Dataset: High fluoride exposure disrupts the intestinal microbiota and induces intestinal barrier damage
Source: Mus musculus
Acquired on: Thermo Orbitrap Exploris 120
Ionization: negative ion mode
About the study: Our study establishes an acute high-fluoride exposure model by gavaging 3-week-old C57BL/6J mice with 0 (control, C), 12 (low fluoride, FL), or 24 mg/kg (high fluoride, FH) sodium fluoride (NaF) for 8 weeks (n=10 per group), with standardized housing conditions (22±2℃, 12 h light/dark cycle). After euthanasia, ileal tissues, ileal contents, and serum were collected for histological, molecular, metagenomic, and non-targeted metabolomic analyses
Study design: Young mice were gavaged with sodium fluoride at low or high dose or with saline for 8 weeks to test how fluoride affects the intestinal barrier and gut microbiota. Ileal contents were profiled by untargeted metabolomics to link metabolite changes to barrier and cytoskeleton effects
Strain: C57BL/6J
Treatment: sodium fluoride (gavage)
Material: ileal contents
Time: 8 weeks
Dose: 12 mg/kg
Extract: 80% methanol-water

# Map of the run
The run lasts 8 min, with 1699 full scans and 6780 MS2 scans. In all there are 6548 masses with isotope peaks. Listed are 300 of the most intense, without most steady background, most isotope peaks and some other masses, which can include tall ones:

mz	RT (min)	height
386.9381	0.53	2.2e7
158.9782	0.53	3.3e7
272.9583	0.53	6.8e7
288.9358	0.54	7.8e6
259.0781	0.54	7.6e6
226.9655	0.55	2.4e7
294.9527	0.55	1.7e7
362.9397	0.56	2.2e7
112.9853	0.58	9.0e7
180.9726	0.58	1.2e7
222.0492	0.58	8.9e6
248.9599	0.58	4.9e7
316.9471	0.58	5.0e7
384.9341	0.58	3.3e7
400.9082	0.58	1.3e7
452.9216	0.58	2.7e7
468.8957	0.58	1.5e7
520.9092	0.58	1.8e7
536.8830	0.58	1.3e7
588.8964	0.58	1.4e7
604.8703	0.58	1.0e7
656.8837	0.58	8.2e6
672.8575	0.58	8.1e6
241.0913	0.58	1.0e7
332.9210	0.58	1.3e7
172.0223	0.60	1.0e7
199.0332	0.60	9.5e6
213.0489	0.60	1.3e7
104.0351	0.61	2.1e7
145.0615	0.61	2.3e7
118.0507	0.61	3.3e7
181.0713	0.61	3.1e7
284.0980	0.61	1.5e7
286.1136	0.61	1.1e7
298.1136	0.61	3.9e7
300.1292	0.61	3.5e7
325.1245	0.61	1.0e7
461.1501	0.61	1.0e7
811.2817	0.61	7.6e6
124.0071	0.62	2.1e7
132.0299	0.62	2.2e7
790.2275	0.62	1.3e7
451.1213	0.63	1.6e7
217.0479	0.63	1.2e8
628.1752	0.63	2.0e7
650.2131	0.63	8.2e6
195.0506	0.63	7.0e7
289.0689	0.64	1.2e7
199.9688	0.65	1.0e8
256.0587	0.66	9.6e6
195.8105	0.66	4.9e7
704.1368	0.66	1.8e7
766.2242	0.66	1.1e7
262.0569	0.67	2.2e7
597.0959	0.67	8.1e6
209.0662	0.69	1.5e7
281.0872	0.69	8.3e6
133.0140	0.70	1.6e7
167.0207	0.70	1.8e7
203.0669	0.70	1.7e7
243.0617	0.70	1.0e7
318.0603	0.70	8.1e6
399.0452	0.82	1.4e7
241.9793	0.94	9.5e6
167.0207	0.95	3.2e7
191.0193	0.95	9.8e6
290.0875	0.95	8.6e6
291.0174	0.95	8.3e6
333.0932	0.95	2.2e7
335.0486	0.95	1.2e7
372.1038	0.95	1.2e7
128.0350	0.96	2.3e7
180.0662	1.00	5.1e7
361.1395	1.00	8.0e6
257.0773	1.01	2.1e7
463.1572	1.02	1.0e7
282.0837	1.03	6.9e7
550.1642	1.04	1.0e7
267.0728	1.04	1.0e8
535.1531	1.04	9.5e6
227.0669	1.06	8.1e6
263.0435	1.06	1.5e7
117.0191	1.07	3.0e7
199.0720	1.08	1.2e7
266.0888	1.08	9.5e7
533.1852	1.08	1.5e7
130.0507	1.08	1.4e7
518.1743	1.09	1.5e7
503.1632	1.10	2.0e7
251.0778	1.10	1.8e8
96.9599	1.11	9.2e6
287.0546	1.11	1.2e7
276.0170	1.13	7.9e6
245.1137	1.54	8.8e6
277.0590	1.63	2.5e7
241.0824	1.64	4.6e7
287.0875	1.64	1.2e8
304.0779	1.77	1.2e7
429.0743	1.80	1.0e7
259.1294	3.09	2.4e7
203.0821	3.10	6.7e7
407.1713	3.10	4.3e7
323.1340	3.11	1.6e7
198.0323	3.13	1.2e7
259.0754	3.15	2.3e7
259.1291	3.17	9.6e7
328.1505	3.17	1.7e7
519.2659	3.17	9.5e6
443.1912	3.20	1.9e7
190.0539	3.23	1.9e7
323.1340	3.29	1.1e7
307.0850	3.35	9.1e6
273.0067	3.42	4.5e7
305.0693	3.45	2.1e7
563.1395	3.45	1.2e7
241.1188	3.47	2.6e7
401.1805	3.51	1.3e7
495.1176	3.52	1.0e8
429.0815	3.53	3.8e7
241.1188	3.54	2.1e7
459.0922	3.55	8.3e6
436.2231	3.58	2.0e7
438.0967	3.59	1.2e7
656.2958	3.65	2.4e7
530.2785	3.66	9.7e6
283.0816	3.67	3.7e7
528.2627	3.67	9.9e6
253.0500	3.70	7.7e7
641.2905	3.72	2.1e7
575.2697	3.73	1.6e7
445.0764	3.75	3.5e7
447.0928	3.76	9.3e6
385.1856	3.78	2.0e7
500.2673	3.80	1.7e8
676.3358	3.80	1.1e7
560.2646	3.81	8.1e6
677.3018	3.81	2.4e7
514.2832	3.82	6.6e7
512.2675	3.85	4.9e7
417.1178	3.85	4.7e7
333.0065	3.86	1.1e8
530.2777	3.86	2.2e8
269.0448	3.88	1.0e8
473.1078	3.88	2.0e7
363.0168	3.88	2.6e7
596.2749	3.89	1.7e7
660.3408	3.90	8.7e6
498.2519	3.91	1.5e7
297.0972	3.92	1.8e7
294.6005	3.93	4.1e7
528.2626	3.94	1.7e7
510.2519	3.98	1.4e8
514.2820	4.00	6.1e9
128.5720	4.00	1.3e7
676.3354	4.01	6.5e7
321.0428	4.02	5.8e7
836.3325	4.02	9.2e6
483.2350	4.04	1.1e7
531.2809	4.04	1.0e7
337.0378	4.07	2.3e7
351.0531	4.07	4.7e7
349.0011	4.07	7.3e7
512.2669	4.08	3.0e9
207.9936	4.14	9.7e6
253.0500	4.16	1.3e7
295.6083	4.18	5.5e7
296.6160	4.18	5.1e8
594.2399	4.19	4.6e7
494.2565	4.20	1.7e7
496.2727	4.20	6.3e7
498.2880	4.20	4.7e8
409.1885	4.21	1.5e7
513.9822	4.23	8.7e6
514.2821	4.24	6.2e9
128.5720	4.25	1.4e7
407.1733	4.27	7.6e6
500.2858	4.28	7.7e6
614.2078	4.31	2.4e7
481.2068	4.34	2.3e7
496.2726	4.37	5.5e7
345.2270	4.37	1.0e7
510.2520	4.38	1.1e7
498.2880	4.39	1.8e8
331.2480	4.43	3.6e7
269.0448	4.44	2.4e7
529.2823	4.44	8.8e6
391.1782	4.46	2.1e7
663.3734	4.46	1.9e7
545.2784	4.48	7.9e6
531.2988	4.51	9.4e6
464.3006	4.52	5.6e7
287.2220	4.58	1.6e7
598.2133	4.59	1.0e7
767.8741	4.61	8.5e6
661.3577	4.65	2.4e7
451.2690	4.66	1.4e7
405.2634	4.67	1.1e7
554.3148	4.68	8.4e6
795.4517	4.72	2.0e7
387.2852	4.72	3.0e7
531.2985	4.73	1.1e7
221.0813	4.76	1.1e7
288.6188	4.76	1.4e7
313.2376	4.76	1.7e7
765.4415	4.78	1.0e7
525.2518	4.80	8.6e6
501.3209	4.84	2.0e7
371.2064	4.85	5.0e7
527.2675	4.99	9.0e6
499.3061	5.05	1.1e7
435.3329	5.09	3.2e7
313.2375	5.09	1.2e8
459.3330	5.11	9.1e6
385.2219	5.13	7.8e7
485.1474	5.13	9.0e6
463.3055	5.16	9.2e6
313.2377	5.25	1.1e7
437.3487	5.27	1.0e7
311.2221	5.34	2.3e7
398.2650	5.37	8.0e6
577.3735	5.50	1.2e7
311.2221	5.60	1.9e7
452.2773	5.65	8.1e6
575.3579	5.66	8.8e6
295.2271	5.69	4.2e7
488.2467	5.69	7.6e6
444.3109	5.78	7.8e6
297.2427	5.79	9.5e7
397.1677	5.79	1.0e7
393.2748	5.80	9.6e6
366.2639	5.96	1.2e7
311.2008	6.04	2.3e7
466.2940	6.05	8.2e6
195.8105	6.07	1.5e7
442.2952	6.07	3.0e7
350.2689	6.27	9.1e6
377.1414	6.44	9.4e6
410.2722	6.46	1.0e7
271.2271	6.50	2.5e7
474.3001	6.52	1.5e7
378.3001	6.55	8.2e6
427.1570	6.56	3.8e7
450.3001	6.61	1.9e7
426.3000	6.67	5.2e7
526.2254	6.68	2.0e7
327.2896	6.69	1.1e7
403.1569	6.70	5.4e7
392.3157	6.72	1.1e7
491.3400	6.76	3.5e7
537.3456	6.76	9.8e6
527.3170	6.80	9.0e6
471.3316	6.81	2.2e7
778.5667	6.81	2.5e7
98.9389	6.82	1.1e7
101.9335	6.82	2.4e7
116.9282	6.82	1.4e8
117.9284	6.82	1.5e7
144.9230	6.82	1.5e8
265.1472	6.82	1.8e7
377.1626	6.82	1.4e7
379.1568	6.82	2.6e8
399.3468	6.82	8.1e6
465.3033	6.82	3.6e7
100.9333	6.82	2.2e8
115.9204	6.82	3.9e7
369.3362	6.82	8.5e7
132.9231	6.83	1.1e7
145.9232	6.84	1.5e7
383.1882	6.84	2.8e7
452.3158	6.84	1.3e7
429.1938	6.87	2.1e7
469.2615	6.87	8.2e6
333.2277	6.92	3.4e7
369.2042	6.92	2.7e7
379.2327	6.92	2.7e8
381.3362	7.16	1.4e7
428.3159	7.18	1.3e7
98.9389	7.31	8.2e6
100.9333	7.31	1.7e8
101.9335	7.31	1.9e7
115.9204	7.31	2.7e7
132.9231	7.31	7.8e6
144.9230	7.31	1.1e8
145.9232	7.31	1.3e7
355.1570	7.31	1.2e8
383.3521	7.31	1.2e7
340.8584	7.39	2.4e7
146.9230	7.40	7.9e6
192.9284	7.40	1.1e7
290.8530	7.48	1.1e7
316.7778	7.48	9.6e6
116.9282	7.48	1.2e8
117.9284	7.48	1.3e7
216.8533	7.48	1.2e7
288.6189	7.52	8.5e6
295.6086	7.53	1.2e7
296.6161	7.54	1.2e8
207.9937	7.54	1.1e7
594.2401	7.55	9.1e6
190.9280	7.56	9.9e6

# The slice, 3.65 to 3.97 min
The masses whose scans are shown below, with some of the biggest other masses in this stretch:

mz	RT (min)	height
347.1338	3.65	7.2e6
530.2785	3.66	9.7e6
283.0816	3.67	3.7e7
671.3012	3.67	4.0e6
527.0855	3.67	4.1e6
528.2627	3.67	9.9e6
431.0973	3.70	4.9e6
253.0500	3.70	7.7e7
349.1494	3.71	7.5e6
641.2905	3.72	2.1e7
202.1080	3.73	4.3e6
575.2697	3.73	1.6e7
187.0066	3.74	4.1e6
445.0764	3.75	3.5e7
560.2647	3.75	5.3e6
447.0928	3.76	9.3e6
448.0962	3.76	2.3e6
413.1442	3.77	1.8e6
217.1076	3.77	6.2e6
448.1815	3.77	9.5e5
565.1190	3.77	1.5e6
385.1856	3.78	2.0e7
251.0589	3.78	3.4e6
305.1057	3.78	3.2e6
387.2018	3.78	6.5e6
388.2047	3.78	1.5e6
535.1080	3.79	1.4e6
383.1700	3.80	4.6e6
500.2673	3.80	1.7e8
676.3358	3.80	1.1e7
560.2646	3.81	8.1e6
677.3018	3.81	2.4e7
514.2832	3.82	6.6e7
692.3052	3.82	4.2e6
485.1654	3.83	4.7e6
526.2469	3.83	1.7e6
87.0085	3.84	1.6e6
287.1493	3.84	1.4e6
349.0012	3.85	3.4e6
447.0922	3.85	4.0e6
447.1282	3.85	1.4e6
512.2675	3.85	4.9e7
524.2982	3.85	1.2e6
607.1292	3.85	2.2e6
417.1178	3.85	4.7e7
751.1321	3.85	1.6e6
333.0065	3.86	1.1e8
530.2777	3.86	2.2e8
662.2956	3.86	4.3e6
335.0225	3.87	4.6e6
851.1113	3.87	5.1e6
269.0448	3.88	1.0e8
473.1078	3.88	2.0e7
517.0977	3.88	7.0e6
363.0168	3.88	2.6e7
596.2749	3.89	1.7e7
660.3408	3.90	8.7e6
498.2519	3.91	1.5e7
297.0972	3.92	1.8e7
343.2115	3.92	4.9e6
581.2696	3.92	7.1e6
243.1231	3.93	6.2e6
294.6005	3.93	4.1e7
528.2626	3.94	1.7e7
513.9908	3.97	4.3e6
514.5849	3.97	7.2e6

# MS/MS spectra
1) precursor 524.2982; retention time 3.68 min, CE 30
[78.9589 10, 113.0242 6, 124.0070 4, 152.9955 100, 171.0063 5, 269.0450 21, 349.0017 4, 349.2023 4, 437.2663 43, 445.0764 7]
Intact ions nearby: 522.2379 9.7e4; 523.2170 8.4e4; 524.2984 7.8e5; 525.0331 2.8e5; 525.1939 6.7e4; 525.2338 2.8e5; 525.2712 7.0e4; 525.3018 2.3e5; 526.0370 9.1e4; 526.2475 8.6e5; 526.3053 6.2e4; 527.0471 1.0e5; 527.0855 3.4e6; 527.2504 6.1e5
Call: A weak lead: LPS 18:0, C24H48NO9P, [M-H]-.
Peaks:
  437.2663: C21H42O7P- (loss of C3H5NO2)
  171.0063: C3H8O6P-
  152.9955: C3H6O5P-
  113.0242: C5H5O3-
  78.9589: O3P-

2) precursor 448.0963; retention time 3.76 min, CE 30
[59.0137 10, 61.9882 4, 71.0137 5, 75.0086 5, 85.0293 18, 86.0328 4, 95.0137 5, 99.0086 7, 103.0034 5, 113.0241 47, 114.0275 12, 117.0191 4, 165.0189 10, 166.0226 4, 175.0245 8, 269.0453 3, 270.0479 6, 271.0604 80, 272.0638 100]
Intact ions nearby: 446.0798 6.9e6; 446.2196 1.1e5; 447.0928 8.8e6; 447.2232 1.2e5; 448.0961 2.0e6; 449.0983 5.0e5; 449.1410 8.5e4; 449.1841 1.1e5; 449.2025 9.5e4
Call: Losses from the precursor: C6H8O6 to 272.0638. Small ions: 113.0241 C5H5O3-, 99.0086 C4H3O3-, 95.0137 C5H3O2-, 85.0293 C4H5O2-, 59.0137 C2H3O2-. Often a marker: 113.0241 (hexuronic acid or hexose fragment); isomers are possible. No confident formula. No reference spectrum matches.

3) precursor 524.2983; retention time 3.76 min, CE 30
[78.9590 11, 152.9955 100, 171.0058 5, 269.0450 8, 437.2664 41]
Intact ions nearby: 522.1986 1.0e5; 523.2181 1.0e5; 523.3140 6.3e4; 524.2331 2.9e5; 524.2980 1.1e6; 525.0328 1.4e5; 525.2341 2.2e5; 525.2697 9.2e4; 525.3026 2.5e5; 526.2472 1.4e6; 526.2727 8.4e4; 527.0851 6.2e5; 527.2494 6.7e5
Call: Lipid LPS 18:0 (C24H48NO9P, [M-H]-), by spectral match.
Peaks:
  437.2664: C21H42O7P- (loss of C3H5NO2)
  171.0058: C3H8O6P-
  152.9955: C3H6O5P-
  78.9590: O3P-

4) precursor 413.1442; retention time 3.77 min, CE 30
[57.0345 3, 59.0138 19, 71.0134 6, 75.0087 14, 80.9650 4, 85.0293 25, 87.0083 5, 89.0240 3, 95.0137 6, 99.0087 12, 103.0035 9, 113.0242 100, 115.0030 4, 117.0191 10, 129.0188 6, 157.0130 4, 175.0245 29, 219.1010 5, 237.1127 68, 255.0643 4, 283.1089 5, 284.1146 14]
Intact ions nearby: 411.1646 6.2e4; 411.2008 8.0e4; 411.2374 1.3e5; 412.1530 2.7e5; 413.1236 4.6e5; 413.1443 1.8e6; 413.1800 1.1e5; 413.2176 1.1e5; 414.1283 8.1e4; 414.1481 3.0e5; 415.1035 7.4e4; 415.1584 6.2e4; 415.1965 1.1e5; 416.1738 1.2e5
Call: Ion formula C19H25O10-; adduct and structure open.
Peaks:
  237.1127: C13H17O4-
  175.0245: C6H7O6-
  157.0130: C6H5O5-
  129.0188: C5H5O4-
  117.0191: C4H5O4-
  115.0030: C4H3O4-
  113.0242: C5H5O3-
  103.0035: C3H3O4-
  99.0087: C4H3O3-
  95.0137: C5H3O2-
  87.0083: C3H3O3-
  85.0293: C4H5O2-
  75.0087: C2H3O3-
  71.0134: C3H3O2-
  59.0138: C2H3O2-

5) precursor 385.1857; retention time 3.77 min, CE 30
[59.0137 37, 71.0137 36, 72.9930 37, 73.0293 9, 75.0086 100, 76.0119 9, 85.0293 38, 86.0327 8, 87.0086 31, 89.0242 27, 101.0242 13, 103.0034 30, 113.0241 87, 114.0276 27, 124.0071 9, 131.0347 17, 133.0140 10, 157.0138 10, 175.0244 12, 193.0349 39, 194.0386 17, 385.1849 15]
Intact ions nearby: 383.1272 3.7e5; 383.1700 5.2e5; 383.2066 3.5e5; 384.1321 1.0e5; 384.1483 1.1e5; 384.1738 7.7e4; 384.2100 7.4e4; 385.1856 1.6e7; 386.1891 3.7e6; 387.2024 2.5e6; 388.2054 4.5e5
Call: Likely formula C19H30O8 ([M-H]-, ion C19H29O8-).
Peaks:
  385.1849: C19H29O8- (precursor)
  193.0349: C6H9O7-
  175.0244: C6H7O6-
  157.0138: C6H5O5-
  133.0140: C4H5O5-
  131.0347: C5H7O4-
  113.0241: C5H5O3-
  103.0034: C3H3O4-
  101.0242: C4H5O3-
  89.0242: C3H5O3-
  87.0086: C3H3O3-
  85.0293: C4H5O2-
  75.0086: C2H3O3-
  73.0293: C3H5O2-
  72.9930: C2HO3-
  71.0137: C3H3O2-
  59.0137: C2H3O2-

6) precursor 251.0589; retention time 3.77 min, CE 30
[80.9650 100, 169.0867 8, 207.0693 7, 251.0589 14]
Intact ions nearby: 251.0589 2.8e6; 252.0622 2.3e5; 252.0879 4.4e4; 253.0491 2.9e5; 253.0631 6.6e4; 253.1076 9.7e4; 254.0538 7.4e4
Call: Likely formula C9H16O6S ([M-H]-, ion C9H15O6S-).
Peaks:
  251.0589: C9H15O6S- (precursor)
  207.0693: C8H15O4S- (loss of CO2)
  169.0867: C9H13O3- (loss of H2O3S)
  80.9650: HO3S-

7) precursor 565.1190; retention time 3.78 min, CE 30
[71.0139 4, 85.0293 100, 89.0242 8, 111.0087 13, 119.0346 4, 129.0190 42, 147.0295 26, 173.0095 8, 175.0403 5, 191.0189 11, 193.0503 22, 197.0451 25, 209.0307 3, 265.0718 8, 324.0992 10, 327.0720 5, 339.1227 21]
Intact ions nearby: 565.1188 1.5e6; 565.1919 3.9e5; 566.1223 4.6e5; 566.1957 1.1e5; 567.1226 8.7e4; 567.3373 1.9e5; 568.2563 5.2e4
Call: Ion formula C25H25O15-; adduct and structure open.
Peaks:
  339.1227: C20H19O5-
  327.0720: C14H15O9-
  324.0992: C19H16O5-•
  265.0718: C13H13O6-
  197.0451: C9H9O5-
  193.0503: C10H9O4-
  191.0189: C6H7O7-
  175.0403: C10H7O3-
  173.0095: C6H5O6-
  147.0295: C5H7O5-
  129.0190: C5H5O4-
  111.0087: C5H3O3-
  89.0242: C3H5O3-
  85.0293: C4H5O2-

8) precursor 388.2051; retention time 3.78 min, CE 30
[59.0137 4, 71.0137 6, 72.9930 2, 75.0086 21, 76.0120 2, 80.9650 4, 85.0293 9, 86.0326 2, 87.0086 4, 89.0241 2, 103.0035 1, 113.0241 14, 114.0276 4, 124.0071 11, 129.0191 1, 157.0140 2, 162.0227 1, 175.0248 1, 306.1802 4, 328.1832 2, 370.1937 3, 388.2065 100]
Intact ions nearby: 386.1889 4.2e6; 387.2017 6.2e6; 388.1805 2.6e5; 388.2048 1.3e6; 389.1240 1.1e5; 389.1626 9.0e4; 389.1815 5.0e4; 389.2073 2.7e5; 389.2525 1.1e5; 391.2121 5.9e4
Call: Likely formula C19H32O8 ([M-H]-, ion C19H31O8-). What was isolated is the M+1 isotope of that ion.

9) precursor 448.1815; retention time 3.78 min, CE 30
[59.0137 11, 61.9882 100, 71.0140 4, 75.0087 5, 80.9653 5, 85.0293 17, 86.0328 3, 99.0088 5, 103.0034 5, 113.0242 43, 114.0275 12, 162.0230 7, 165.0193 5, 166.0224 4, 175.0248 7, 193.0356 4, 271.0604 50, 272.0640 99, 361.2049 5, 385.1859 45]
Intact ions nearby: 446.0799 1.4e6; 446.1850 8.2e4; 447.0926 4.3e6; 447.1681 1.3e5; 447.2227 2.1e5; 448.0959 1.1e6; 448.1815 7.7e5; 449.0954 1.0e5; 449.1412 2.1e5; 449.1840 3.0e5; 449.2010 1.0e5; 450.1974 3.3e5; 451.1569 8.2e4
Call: Elutes with scan 5, and the two masses fit one molecule, C19H30O8, as [M-H]- there and [M+NO3]- here. From this scan alone: Small ions: 113.0242 C5H5O3-, 103.0034 C3H3O4-, 99.0088 C4H3O3-, 85.0293 C4H5O2-, 75.0087 C2H3O3-, 59.0137 C2H3O2-. Often a marker: 113.0242 (hexuronic acid or hexose fragment); isomers are possible. No confident formula. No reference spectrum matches. The spectrum may be mixed.

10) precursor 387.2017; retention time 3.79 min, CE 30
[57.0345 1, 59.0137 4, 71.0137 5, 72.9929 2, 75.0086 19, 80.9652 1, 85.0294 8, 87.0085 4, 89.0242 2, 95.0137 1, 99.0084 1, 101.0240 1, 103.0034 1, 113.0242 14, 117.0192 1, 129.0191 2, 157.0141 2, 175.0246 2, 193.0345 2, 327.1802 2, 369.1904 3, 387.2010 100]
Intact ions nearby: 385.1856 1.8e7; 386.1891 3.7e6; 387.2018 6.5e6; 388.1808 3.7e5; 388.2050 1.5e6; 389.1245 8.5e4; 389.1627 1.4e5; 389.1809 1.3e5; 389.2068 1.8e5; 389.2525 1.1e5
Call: Likely formula C19H32O8 ([M-H]-, ion C19H31O8-).
Peaks:
  387.2010: C19H31O8- (precursor)
  369.1904: C19H29O7- (loss of H2O)
  327.1802: C17H27O6- (loss of C2H4O2)
  193.0345: C6H9O7-
  175.0246: C6H7O6-
  157.0141: C6H5O5-
  129.0191: C5H5O4-
  117.0192: C4H5O4-
  113.0242: C5H5O3-
  103.0034: C3H3O4-
  101.0240: C4H5O3-
  99.0084: C4H3O3-
  89.0242: C3H5O3-
  87.0085: C3H3O3-
  85.0294: C4H5O2-
  75.0086: C2H3O3-
  72.9929: C2HO3-
  71.0137: C3H3O2-
  59.0137: C2H3O2-

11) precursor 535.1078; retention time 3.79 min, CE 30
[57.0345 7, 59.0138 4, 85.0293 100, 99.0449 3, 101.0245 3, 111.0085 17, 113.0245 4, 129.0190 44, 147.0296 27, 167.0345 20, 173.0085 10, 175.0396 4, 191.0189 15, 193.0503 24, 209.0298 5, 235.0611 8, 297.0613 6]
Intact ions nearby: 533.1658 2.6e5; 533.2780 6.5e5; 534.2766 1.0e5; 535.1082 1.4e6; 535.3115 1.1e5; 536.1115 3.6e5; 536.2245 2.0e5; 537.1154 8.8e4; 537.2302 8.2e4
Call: Likely formula C24H24O14 ([M-H]-, ion C24H23O14-). Class: Organooxygen compounds.
Peaks:
  297.0613: C13H13O8-
  235.0611: C12H11O5-
  209.0298: C6H9O8-
  193.0503: C10H9O4-
  191.0189: C6H7O7-
  175.0396: C10H7O3-
  173.0085: C6H5O6-
  167.0345: C8H7O4-
  147.0296: C5H7O5-
  129.0190: C5H5O4-
  111.0085: C5H3O3-
  85.0293: C4H5O2-
  57.0345: C3H5O-
Structure candidates for C24H24O14 [M-H]-, most likely first:
  0.06 COc1cc(C=CC(=O)OC(C(=O)O)C(O)C(O)C(OC(=O)c2ccc(O)c(OC)c2)C(=O)O)ccc1O (in silico)
  0.03 COc1cc(C=CC(=O)OC(C(O)C(=O)O)C(O)C(OC(=O)c2ccc(O)c(OC)c2)C(=O)O)ccc1O (in silico)
  0.03 COc1cc(C=CC(=O)OC(C(=O)O)C(O)C(OC(=O)c2ccc(O)c(OC)c2)C(O)C(=O)O)ccc1O (in silico)
  0.88 other

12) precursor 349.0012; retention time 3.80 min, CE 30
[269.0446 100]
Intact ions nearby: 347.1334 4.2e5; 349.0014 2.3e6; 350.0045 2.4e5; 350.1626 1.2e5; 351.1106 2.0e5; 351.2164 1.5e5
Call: Likely formula C15H10O8S ([M-H]-, ion C15H9O8S-).
Peaks:
  269.0446: C15H9O5- (loss of SO3)

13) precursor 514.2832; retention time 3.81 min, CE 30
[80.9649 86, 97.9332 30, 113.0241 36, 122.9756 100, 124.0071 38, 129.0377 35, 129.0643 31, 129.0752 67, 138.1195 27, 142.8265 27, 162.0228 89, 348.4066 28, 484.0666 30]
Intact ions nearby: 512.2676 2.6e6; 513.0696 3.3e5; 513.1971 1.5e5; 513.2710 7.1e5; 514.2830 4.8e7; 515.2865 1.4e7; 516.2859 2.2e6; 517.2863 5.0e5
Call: Ion formula C26H44NO7S-; adduct and structure open.
Peaks:
  162.0228: C5H8NO3S-
  129.0377: C6H9OS-
  124.0071: C2H6NO3S-
  122.9756: C2H3O4S-
  113.0241: C5H5O3-
  80.9649: HO3S-
Structure candidates for C26H45NO7S [M-H]-, most likely first:
  0.13 CC(CCC(=O)NCCS(=O)(=O)O)C1CCC2C3(O)CCC4CC(O)CCC4(C)C3CC(O)C12C
  0.05 taurohyocholic acid, CC(CCC(=O)NCCS(=O)(=O)O)C1CCC2C3C(O)C(O)C4CC(O)CCC4(C)C3CCC12C
  0.04 CC(CCC(=O)NCCS(=O)(=O)O)C1CCC2(O)C3C(O)CC4CC(O)CCC4(C)C3CCC12C
  0.78 other

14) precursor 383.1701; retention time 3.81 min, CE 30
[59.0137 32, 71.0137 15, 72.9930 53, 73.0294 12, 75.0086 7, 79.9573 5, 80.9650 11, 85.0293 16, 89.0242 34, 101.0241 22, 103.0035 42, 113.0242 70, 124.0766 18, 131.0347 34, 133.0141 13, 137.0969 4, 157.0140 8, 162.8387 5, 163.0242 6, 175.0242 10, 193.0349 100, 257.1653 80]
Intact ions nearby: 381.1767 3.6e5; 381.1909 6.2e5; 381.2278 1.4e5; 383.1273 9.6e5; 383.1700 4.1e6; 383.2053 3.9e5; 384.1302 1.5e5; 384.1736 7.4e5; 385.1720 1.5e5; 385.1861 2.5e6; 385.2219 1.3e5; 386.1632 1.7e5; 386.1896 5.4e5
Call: Likely formula C19H28O8 ([M-H]-, ion C19H27O8-).
Peaks:
  193.0349: C6H9O7-
  175.0242: C6H7O6-
  163.0242: C5H7O6-
  157.0140: C6H5O5-
  133.0141: C4H5O5-
  131.0347: C5H7O4-
  113.0242: C5H5O3-
  103.0035: C3H3O4-
  101.0241: C4H5O3-
  89.0242: C3H5O3-
  85.0293: C4H5O2-
  75.0086: C2H3O3-
  73.0294: C3H5O2-
  72.9930: C2HO3-
  71.0137: C3H3O2-
  59.0137: C2H3O2-

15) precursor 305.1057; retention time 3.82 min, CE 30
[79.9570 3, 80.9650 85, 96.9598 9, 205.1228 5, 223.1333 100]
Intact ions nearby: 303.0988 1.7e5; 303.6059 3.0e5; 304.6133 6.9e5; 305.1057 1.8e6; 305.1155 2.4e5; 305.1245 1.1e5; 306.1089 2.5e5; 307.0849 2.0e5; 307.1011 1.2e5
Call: Ion formula probably C13H21O6S-.
Peaks:
  223.1333: C13H19O3- (loss of H2O3S)
  205.1228: C13H17O2-
  96.9598: HO4S-
  80.9650: HO3S-

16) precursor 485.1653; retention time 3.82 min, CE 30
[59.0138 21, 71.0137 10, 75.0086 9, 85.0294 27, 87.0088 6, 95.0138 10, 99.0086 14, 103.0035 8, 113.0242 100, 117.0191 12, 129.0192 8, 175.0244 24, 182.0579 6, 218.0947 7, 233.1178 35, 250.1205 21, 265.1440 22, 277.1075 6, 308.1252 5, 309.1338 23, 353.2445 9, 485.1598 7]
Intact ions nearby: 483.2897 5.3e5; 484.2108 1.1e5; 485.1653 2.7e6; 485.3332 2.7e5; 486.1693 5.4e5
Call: Likely formula C22H30O12 ([M-H]-, ion C22H29O12-).
Peaks:
  485.1598: C22H29O12- (precursor)
  309.1338: C16H21O6-
  277.1075: C15H17O5-
  265.1440: C15H21O4-
  250.1205: C14H18O4-•
  233.1178: C14H17O3-
  175.0244: C6H7O6-
  129.0192: C5H5O4-
  117.0191: C4H5O4-
  113.0242: C5H5O3-
  103.0035: C3H3O4-
  99.0086: C4H3O3-
  95.0138: C5H3O2-
  87.0088: C3H3O3-
  85.0294: C4H5O2-
  75.0086: C2H3O3-
  71.0137: C3H3O2-
  59.0138: C2H3O2-

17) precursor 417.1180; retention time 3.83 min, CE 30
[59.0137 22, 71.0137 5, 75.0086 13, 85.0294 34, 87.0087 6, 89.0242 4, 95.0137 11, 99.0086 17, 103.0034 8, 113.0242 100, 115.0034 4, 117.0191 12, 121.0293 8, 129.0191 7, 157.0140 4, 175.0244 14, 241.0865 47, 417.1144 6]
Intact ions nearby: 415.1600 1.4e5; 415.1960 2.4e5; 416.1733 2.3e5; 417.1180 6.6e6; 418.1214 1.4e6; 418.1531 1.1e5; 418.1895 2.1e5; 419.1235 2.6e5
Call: Likely formula C21H22O9 ([M-H]-, ion C21H21O9-).
Peaks:
  417.1144: C21H21O9- (precursor)
  241.0865: C15H13O3-
  175.0244: C6H7O6-
  129.0191: C5H5O4-
  121.0293: C7H5O2-
  117.0191: C4H5O4-
  115.0034: C4H3O4-
  113.0242: C5H5O3-
  103.0034: C3H3O4-
  99.0086: C4H3O3-
  95.0137: C5H3O2-
  87.0087: C3H3O3-
  85.0294: C4H5O2-
  75.0086: C2H3O3-
  71.0137: C3H3O2-
  59.0137: C2H3O2-
Structure candidates for C21H22O9 [M-H]-, most likely first:
  0.07 Equol 7-O-glucuronide, O=C(O)C1OC(Oc2ccc3c(c2)OCC(c2ccc(O)cc2)C3)C(O)C(O)C1O
  0.05 Equol 4'-O-glucuronide, O=C(O)C1OC(Oc2ccc(C3COc4cc(O)ccc4C3)cc2)C(O)C(O)C1O
  0.88 other

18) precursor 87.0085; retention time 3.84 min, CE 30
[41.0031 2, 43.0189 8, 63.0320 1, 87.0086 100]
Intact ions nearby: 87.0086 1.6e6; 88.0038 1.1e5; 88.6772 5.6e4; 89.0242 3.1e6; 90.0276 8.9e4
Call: Ion formula C3H3O3-; adduct and structure open.
Peaks:
  87.0086: C3H3O3- (precursor)
  43.0189: C2H3O- (loss of CO2)
  41.0031: C2HO- (loss of CH2O2)

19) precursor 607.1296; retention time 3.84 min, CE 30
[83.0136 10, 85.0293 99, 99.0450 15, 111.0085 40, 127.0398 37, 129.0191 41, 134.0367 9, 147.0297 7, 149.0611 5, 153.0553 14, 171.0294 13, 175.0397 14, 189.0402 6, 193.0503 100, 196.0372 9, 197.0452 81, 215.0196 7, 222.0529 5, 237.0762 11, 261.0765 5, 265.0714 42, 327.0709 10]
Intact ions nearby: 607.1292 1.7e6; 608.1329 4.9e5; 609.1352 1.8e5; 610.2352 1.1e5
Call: Likely formula C27H28O16 ([M-H]-, ion C27H27O16-).
Peaks:
  327.0709: C14H15O9-
  265.0714: C13H13O6-
  261.0765: C14H13O5-
  237.0762: C12H13O5-
  215.0196: C8H7O7-
  197.0452: C9H9O5-
  193.0503: C10H9O4-
  189.0402: C7H9O6-
  175.0397: C10H7O3-
  171.0294: C7H7O5-
  153.0553: C8H9O3-
  149.0611: C9H9O2-
  147.0297: C5H7O5-
  129.0191: C5H5O4-
  127.0398: C6H7O3-
  111.0085: C5H3O3-
  99.0450: C5H7O2-
  85.0293: C4H5O2-
  83.0136: C4H3O2-

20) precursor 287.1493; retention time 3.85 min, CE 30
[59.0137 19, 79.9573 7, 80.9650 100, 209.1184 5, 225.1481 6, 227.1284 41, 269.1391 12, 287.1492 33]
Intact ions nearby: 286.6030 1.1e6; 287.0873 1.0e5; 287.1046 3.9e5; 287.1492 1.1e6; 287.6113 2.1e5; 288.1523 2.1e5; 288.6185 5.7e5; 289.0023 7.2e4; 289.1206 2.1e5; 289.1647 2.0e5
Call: Ion formula C14H23O6-; adduct and structure open. A better scan would help confirm this. The spectrum may be mixed.

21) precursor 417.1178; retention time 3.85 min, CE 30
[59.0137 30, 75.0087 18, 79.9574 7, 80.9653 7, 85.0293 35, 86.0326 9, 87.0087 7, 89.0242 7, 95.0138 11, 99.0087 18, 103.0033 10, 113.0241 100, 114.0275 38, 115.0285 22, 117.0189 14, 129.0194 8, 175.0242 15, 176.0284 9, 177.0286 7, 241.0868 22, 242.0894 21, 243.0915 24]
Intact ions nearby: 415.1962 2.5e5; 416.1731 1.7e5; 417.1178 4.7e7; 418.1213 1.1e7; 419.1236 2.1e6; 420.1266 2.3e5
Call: Likely formula C21H22O9 ([M-H]-, ion C21H21O9-).
Peaks:
  241.0868: C15H13O3-
  175.0242: C6H7O6-
  129.0194: C5H5O4-
  117.0189: C4H5O4-
  113.0241: C5H5O3-
  103.0033: C3H3O4-
  99.0087: C4H3O3-
  95.0138: C5H3O2-
  89.0242: C3H5O3-
  87.0087: C3H3O3-
  85.0293: C4H5O2-
  75.0087: C2H3O3-
  59.0137: C2H3O2-
Structure candidates for C21H22O9 [M-H]-, most likely first:
  0.06 Equol 7-O-glucuronide, O=C(O)C1OC(Oc2ccc3c(c2)OCC(c2ccc(O)cc2)C3)C(O)C(O)C1O
  0.05 Equol 4'-O-glucuronide, O=C(O)C1OC(Oc2ccc(C3COc4cc(O)ccc4C3)cc2)C(O)C(O)C1O
  0.89 other

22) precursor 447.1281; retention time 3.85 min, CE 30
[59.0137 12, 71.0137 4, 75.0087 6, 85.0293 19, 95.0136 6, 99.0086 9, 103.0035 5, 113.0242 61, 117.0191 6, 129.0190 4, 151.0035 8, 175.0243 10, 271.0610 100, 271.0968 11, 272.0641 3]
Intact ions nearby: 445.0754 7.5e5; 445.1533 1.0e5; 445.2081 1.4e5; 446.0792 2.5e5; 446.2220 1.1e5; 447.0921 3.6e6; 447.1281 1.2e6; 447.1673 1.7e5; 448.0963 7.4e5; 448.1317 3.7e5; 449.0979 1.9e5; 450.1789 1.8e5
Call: Ion formula probably C22H23O10-. The spectrum may be mixed.
Peaks:
  271.0968: C16H15O4-
  271.0610: C15H11O5-
  175.0243: C6H7O6-
  129.0190: C5H5O4-
  117.0191: C4H5O4-
  113.0242: C5H5O3-
  103.0035: C3H3O4-
  99.0086: C4H3O3-
  95.0136: C5H3O2-
  85.0293: C4H5O2-
  75.0087: C2H3O3-
  59.0137: C2H3O2-

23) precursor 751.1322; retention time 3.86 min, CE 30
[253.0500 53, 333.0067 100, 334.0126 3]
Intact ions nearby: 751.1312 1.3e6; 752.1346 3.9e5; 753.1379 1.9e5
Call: Likely formula C28H30O17 ([M+CF3COO]-, ion C30H30F3O19-). Another ion of the same compound would help confirm this.
Peaks:
  333.0067: C9H8F3O10-
  253.0500: C15H9O4-

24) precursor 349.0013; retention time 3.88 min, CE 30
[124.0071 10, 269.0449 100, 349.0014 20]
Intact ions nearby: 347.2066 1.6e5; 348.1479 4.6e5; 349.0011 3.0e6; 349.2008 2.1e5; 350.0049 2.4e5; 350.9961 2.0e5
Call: Likely formula C15H10O8S ([M-H]-, ion C15H9O8S-).
Peaks:
  349.0014: C15H9O8S- (precursor)
  269.0449: C15H9O5- (loss of SO3)

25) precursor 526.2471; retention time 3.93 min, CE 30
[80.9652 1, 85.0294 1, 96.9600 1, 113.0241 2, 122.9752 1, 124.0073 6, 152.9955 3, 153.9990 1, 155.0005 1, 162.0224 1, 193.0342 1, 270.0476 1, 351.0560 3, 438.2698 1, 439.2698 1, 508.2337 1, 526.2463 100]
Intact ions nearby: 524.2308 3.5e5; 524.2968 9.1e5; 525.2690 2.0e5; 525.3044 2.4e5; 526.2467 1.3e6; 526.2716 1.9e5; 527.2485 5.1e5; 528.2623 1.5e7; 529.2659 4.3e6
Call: Small ions: 113.0241 C5H5O3-, 85.0294 C4H5O2-. Often a marker: 113.0241 (hexuronic acid or hexose fragment); isomers are possible. No confident formula. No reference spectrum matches.

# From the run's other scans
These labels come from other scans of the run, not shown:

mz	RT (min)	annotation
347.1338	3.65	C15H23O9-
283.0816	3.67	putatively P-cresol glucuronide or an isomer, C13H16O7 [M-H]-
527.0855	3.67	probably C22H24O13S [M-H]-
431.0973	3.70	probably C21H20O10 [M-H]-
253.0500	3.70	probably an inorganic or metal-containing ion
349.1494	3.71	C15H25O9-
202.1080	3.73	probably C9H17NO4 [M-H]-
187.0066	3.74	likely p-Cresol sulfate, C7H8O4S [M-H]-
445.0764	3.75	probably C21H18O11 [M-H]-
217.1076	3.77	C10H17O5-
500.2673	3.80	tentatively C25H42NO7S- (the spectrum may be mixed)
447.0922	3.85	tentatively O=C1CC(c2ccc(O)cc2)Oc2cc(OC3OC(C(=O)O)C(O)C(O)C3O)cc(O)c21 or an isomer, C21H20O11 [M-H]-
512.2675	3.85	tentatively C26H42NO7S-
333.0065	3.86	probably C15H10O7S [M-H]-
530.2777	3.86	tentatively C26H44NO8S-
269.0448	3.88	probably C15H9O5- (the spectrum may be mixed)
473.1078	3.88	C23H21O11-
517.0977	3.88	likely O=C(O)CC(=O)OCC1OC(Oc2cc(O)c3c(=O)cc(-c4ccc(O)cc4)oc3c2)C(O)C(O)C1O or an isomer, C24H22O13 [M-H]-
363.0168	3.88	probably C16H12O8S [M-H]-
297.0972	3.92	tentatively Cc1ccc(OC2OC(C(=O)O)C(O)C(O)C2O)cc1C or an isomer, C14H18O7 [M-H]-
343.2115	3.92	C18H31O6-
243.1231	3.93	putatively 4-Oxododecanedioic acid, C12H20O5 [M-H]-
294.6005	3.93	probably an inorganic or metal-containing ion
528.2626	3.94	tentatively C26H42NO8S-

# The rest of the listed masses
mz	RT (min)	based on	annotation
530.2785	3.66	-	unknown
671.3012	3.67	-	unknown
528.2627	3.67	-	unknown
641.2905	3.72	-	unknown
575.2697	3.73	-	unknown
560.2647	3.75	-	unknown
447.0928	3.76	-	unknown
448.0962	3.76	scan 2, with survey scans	probably an isotope peak of 447.0928
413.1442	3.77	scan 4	C19H25O10-
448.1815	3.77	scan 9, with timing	probably [M+NO3]- of the molecule that gives 385.1856 (C19H30O8)
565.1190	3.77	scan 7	C25H25O15-
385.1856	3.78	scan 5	probably C19H30O8 [M-H]-
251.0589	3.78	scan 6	probably C9H16O6S [M-H]-
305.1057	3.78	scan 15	tentatively C13H21O6S-
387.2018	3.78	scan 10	probably C19H32O8 [M-H]-
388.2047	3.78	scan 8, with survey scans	probably an isotope peak of 387.2018
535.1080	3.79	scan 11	probably C24H24O14 [M-H]-
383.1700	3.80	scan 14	probably C19H28O8 [M-H]-
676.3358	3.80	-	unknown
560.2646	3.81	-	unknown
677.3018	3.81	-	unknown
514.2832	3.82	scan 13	C26H44NO7S-
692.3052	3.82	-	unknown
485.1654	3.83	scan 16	probably C22H30O12 [M-H]-
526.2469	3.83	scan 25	unknown
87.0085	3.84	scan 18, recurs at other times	C3H3O3- (perhaps background, or a peak's tail)
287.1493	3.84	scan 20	probably C14H23O6- (the spectrum may be mixed)
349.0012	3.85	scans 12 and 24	probably C15H10O8S [M-H]-
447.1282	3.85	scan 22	tentatively C22H23O10- (the spectrum may be mixed)
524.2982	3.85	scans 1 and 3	putatively LPS 18:0, C24H48NO9P [M-H]-
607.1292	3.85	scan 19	probably C27H28O16 [M-H]-
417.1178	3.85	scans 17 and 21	probably C21H22O9 [M-H]-
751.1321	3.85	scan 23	probably C28H30O17 [M+CF3COO]-
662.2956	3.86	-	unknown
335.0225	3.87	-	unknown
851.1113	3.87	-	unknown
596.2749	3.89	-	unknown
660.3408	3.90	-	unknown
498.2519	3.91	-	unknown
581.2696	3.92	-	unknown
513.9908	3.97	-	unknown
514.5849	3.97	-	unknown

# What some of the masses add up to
- At 3.78 min, 2 masses probably come from one molecule, C19H30O8: 385.1856 [M-H]- and 448.1815 [M+NO3]-.